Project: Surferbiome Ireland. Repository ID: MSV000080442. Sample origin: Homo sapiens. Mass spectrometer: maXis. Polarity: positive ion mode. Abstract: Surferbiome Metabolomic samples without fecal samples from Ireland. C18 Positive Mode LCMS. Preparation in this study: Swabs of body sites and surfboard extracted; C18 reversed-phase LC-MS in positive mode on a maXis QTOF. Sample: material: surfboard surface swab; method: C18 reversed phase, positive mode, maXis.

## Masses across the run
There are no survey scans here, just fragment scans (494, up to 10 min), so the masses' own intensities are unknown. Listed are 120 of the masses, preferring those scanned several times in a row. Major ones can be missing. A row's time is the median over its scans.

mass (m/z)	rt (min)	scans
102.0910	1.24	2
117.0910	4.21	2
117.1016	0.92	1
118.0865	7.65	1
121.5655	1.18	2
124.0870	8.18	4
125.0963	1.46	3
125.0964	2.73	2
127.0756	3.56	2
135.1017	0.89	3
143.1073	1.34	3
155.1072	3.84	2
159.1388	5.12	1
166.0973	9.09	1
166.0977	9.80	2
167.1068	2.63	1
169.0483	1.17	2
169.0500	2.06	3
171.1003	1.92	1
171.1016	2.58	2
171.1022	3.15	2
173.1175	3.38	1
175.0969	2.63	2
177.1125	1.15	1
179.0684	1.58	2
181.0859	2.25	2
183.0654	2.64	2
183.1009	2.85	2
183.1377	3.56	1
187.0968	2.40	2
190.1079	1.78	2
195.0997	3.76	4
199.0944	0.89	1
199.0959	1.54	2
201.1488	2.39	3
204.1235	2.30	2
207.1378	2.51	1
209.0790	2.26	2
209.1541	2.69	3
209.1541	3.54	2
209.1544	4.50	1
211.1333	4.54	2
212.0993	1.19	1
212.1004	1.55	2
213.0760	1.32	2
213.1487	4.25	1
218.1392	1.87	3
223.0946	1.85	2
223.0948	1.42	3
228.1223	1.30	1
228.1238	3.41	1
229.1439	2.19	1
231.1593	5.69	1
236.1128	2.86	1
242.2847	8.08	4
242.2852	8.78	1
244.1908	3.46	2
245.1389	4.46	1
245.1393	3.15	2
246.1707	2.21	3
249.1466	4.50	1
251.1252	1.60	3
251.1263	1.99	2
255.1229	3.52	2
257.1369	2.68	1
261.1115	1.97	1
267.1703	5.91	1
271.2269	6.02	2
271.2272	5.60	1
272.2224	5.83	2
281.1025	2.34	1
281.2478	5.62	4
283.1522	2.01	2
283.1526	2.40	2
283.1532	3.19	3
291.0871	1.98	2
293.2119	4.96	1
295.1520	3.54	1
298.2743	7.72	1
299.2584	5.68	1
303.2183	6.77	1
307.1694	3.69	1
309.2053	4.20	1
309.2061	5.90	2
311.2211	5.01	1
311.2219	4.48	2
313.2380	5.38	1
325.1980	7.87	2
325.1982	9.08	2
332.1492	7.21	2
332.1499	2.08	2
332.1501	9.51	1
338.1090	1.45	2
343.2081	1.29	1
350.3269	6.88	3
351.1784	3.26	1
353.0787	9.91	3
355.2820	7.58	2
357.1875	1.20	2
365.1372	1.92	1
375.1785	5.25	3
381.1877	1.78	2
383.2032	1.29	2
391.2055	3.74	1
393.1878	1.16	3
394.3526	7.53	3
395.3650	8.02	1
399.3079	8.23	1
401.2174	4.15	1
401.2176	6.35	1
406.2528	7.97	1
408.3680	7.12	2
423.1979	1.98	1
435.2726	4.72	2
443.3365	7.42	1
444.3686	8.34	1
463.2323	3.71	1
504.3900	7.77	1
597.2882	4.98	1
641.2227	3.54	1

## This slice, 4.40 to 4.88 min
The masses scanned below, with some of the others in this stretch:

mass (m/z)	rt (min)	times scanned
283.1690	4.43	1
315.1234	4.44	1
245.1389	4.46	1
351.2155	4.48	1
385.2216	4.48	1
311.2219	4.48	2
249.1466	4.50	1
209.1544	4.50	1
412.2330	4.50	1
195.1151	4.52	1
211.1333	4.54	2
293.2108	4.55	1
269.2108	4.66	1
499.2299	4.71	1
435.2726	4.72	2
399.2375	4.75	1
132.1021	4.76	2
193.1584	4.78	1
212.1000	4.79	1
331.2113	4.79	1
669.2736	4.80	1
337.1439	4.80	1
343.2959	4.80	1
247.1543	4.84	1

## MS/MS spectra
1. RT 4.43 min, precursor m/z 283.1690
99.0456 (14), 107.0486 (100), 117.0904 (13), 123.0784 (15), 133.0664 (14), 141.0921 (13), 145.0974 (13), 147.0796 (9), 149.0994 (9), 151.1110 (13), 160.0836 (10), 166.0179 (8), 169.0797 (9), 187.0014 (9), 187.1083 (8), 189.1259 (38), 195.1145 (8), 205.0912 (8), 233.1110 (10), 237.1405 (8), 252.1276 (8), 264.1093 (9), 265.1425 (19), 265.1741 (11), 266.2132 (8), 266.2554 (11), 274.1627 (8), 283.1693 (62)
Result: Tentative composition C19H23O2+.

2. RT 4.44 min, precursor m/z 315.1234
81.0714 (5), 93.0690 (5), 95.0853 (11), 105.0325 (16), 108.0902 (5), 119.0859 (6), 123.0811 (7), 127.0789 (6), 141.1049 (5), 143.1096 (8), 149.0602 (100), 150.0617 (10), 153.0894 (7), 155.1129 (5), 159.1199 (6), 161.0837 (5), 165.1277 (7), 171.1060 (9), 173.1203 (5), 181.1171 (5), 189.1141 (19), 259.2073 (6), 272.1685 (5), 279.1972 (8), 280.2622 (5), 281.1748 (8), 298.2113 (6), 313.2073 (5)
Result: C18H19O5+; most likely C18H18O5 as [M+H]+. No structure assigned. (p = 0.81).
Peaks: 149.0602 C9H9O2+; 123.0811 C8H11O+; 119.0859 C9H11+; 105.0325 C7H5O+; 95.0853 C7H11+; 93.0690 C7H9+
Candidates for C18H18O5 [M+H]+, with the chance of each: Diethylene glycol dibenzoate, O=C(OCCOCCOC(=O)c1ccccc1)c1ccccc1, p=0.19; something else, p=0.81

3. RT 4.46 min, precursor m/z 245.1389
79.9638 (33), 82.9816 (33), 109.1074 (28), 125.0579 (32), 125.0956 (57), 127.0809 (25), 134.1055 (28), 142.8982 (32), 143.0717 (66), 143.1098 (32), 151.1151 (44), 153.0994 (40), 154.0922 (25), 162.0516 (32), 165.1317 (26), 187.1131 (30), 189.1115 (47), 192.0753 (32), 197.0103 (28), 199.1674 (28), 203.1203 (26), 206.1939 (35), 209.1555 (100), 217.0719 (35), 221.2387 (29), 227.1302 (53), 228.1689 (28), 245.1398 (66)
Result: Tentative composition C12H21O5+. This ion alone may not settle the call. Some main peaks are unassigned, so the spectrum may be mixed.

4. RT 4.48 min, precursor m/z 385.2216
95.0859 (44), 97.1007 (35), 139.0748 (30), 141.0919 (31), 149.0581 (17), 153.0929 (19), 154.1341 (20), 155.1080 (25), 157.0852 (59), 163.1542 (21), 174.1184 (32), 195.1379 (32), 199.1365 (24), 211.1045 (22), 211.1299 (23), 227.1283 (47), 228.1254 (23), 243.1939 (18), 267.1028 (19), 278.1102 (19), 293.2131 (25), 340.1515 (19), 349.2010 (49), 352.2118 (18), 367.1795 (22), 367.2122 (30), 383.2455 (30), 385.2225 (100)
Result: Tentative composition C20H33O7+. This scan alone may not settle the call.

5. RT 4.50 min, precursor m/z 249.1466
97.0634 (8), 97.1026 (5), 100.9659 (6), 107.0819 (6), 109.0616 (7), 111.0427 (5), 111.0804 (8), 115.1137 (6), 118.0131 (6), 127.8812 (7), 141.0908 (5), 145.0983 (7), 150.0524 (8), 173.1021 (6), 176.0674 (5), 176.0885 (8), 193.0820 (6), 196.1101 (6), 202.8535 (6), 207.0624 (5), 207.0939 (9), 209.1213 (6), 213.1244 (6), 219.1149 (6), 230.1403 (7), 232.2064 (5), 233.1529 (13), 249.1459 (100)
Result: Tentative composition C13H22NaO3+.

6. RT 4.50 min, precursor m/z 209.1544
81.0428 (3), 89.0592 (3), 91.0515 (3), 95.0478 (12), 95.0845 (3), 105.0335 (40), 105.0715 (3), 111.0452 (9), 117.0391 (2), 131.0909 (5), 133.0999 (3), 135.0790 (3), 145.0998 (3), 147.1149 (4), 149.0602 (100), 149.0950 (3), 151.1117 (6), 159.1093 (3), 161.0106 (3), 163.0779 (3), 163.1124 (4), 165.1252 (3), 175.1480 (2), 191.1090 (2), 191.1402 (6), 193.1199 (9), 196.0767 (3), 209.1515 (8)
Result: Tentative composition C13H21O2+. Some main peaks are unassigned, so the spectrum may be mixed.

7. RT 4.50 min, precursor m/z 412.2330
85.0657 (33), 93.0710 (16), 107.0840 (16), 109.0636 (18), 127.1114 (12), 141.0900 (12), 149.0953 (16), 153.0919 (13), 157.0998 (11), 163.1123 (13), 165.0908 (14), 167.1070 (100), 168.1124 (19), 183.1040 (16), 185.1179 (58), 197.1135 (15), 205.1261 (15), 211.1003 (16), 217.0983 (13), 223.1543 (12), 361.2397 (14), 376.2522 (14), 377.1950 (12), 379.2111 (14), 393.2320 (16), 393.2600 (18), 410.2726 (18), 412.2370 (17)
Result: Tentative composition C21H34NO7+. (p = 0.57).
Peaks: 412.2370 precursor; 377.1950 C21H29O6+ (H2O + NH3 lost); 223.1543 C10H23O5+; 211.1003 C14H13NO+•; 185.1179 C10H17O3+; 183.1040 C13H13N+•; 167.1070 C10H15O2+; 165.0908 C10H13O2+; 163.1123 C11H15O+; 153.0919 C9H13O2+; 149.0953 C10H13O+; 141.0900 C8H13O2+; 127.1114 C8H15O+; 85.0657 C5H9O+

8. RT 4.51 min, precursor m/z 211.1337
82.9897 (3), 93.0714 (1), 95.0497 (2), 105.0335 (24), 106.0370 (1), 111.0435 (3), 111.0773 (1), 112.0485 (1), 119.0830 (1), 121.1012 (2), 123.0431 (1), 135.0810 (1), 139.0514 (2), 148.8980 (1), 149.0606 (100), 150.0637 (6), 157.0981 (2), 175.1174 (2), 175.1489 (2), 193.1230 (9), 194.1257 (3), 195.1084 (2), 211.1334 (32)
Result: C12H19O3+; most likely C12H18O3 as [M+H]+. No structure assigned. (p = 0.95).
Peaks: 211.1334 precursor; 193.1230 C12H17O2+ (H2O lost); 149.0606 C9H9O2+; 105.0335 C7H5O+

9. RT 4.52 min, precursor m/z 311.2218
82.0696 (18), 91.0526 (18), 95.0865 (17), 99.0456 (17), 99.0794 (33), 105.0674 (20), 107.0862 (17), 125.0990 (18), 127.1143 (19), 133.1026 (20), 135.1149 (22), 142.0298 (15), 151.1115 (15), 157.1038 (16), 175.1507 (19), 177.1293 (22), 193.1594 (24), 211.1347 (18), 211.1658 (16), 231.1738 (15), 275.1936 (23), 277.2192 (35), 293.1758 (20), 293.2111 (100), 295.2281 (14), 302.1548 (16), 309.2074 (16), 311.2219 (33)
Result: Tentative composition C18H31O4+. This scan alone may not settle the call.

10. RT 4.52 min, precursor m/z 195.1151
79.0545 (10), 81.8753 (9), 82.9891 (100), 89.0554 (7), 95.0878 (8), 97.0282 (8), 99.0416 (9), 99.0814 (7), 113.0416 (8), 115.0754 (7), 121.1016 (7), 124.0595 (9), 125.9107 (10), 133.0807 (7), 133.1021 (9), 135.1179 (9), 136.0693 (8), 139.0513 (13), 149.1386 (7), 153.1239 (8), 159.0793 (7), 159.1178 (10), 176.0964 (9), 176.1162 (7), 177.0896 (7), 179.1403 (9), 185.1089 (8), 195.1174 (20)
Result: Tentative composition C8H20O3P+. (p = 0.55).
Peaks: 139.0513 C4H12O3P+ (C4H8 lost); 82.9891 H4O3P+; 79.0545 C6H7+

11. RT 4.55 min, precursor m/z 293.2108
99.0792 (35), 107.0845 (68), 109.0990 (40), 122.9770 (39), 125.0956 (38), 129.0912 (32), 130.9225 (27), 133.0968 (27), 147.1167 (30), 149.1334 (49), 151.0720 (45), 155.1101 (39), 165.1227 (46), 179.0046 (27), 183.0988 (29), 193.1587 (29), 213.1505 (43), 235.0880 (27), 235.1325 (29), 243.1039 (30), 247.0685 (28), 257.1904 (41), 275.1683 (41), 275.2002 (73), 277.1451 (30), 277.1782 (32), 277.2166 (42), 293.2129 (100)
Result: Tentative composition C18H29O3+.

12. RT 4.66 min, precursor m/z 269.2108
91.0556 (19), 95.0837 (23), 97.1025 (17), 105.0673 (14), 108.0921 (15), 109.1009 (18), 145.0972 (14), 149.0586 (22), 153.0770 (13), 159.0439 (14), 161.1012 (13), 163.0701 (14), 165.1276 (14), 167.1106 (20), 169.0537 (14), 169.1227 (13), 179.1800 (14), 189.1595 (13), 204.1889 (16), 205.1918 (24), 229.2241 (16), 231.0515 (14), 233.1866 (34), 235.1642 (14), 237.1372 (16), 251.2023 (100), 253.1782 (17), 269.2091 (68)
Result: Ion formula C16H29O3+; adduct and structure open. This scan alone may not settle the call. Some main peaks are unassigned, so the spectrum may be mixed.

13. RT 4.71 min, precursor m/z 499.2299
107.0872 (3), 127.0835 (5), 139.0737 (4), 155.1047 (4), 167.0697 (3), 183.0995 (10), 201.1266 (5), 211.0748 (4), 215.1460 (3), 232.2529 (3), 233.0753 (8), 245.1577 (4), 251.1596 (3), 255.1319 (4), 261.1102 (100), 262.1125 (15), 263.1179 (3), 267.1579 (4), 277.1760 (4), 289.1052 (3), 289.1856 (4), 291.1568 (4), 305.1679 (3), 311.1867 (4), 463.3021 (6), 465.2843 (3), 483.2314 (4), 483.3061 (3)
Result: Tentative composition C26H36NaO8+. This scan alone may not settle the call. (p = 0.74).
Peaks: 311.1867 C17H27O5+; 291.1568 C15H24NaO4+; 261.1102 C13H18NaO4+; 201.1266 C14H17O+; 183.0995 C8H16NaO3+

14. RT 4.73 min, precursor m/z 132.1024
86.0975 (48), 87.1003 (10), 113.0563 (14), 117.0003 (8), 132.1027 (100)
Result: Ion formula C6H14NO2+; adduct and structure open. This scan alone may not settle the call.

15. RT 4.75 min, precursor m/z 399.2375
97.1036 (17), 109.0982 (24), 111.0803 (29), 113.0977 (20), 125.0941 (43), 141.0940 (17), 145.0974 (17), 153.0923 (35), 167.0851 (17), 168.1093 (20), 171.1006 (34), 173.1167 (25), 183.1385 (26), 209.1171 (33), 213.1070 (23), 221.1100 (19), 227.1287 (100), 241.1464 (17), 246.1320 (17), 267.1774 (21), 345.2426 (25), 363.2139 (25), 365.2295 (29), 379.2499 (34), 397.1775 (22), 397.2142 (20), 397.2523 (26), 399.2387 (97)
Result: Tentative composition C21H35O7+. This scan alone may not settle the call. Some main peaks are unassigned, so the spectrum may be mixed.

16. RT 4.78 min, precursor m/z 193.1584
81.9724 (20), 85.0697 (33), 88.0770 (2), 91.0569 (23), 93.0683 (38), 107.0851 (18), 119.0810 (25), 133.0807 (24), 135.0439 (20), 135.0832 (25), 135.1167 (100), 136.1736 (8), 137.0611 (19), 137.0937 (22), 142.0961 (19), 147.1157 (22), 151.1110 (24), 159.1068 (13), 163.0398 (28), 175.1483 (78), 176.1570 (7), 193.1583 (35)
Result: C13H21O+; most likely C13H20O as [M+H]+. No structure assigned.

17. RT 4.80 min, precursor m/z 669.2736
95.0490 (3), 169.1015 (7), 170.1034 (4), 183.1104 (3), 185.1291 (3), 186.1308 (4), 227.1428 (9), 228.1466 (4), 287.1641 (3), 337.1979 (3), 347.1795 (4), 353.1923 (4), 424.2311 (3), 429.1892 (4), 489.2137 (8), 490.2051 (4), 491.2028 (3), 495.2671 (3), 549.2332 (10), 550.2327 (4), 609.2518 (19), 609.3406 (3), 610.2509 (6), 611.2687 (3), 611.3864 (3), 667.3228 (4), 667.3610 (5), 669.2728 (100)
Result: Tentative composition C30H46NaO15+. (p = 0.54).
Peaks: 669.2728 precursor; 609.2518 C28H42NaO13+ (C2H4O2 lost); 429.1892 C22H30NaO7+; 353.1923 C17H30NaO6+; 347.1795 C27H23+; 337.1979 C17H30NaO5+; 287.1641 C18H23O3+; 227.1428 C16H19O+; 169.1015 C13H13+; 95.0490 C6H7O+

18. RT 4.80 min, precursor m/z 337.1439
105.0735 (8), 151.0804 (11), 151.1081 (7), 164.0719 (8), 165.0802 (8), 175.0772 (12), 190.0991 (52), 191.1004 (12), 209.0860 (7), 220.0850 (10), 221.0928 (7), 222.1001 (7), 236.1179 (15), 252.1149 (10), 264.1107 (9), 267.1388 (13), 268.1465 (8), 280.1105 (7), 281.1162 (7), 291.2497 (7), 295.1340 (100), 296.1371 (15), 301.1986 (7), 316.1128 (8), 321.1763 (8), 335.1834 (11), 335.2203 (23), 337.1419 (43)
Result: Tentative composition C21H21O4+. (p = 0.78).
Peaks: 337.1419 precursor; 295.1340 C19H19O3+ (C2H2O lost); 281.1162 C18H17O3+ (C3H4O lost); 267.1388 C18H19O2+ (C3H2O2 lost); 190.0991 C12H14O2+•

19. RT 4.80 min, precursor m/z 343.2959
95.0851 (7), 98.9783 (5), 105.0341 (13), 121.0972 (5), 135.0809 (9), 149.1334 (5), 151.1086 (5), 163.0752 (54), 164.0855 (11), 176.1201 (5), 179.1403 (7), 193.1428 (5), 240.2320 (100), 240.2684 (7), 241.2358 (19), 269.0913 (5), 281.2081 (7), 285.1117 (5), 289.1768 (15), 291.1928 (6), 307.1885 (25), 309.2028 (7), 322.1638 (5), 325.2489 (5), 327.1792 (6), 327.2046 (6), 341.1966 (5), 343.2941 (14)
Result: Tentative composition C19H39N2O3+. (p = 0.90). Likely class: Carboxylic acids and derivatives.
Peaks: 343.2941 precursor; 240.2684 C16H34N+; 240.2320 C15H30NO+; 163.0752 C10H11O2+; 151.1086 C5H15N2O3+; 149.1334 C11H17+; 135.0809 C9H11O+; 121.0972 C4H13N2O2+; 105.0341 C7H5O+; 95.0851 C7H11+

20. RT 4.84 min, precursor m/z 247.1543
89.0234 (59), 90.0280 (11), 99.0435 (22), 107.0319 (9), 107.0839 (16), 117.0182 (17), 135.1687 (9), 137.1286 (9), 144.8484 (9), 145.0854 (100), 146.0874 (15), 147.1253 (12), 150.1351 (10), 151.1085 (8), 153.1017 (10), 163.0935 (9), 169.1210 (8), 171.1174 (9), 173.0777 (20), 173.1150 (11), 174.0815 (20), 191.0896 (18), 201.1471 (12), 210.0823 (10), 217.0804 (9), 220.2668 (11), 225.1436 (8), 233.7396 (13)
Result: C12H23O5+; most likely C12H22O5 as [M+H]+. No structure assigned. (p = 0.78).
Peaks: 145.0854 C7H13O3+; 117.0182 C4H5O4+; 99.0435 C5H7O2+; 89.0234 C3H5O3+
Candidates for C12H22O5 [M+H]+, with the chance of each: dibutyl (s)-malate, CCCCOC(=O)CC(O)C(=O)OCCCC, p=0.18; butyl 2-(2-butoxy-2-oxoethoxy)acetate, CCCCOC(=O)COCC(=O)OCCCC, p=0.14; dibutan-2-yl 2-hydroxybutanedioate, CCC(C)OC(=O)CC(O)C(=O)OC(C)CC, p=0.04; something else, p=0.64

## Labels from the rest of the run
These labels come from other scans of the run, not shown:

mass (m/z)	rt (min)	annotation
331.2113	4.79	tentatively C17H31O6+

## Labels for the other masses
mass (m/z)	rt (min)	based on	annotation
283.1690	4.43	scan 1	tentatively C19H23O2+
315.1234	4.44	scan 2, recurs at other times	probably C18H18O5 [M+H]+ (perhaps background, or a peak's tail)
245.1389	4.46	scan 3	tentatively C12H21O5+ (the spectrum may be mixed)
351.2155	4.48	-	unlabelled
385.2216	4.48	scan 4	tentatively C20H33O7+
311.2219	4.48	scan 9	tentatively C18H31O4+
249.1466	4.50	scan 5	tentatively C13H22NaO3+
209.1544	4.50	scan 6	tentatively C13H21O2+ (the spectrum may be mixed)
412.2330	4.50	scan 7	tentatively C21H34NO7+
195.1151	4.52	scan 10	tentatively C8H20O3P+
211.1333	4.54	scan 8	probably C12H18O3 [M+H]+
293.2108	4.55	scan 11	tentatively C18H29O3+
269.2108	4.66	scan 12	probably C16H29O3+ (the spectrum may be mixed)
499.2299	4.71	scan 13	tentatively C26H36NaO8+
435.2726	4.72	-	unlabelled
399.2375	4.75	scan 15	tentatively C21H35O7+ (the spectrum may be mixed)
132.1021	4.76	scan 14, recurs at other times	probably C6H14NO2+ (perhaps background, or a peak's tail)
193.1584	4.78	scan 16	probably C13H20O [M+H]+
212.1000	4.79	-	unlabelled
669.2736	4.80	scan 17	tentatively C30H46NaO15+
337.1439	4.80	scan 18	tentatively C21H21O4+
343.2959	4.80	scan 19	tentatively C19H39N2O3+
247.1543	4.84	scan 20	probably C12H22O5 [M+H]+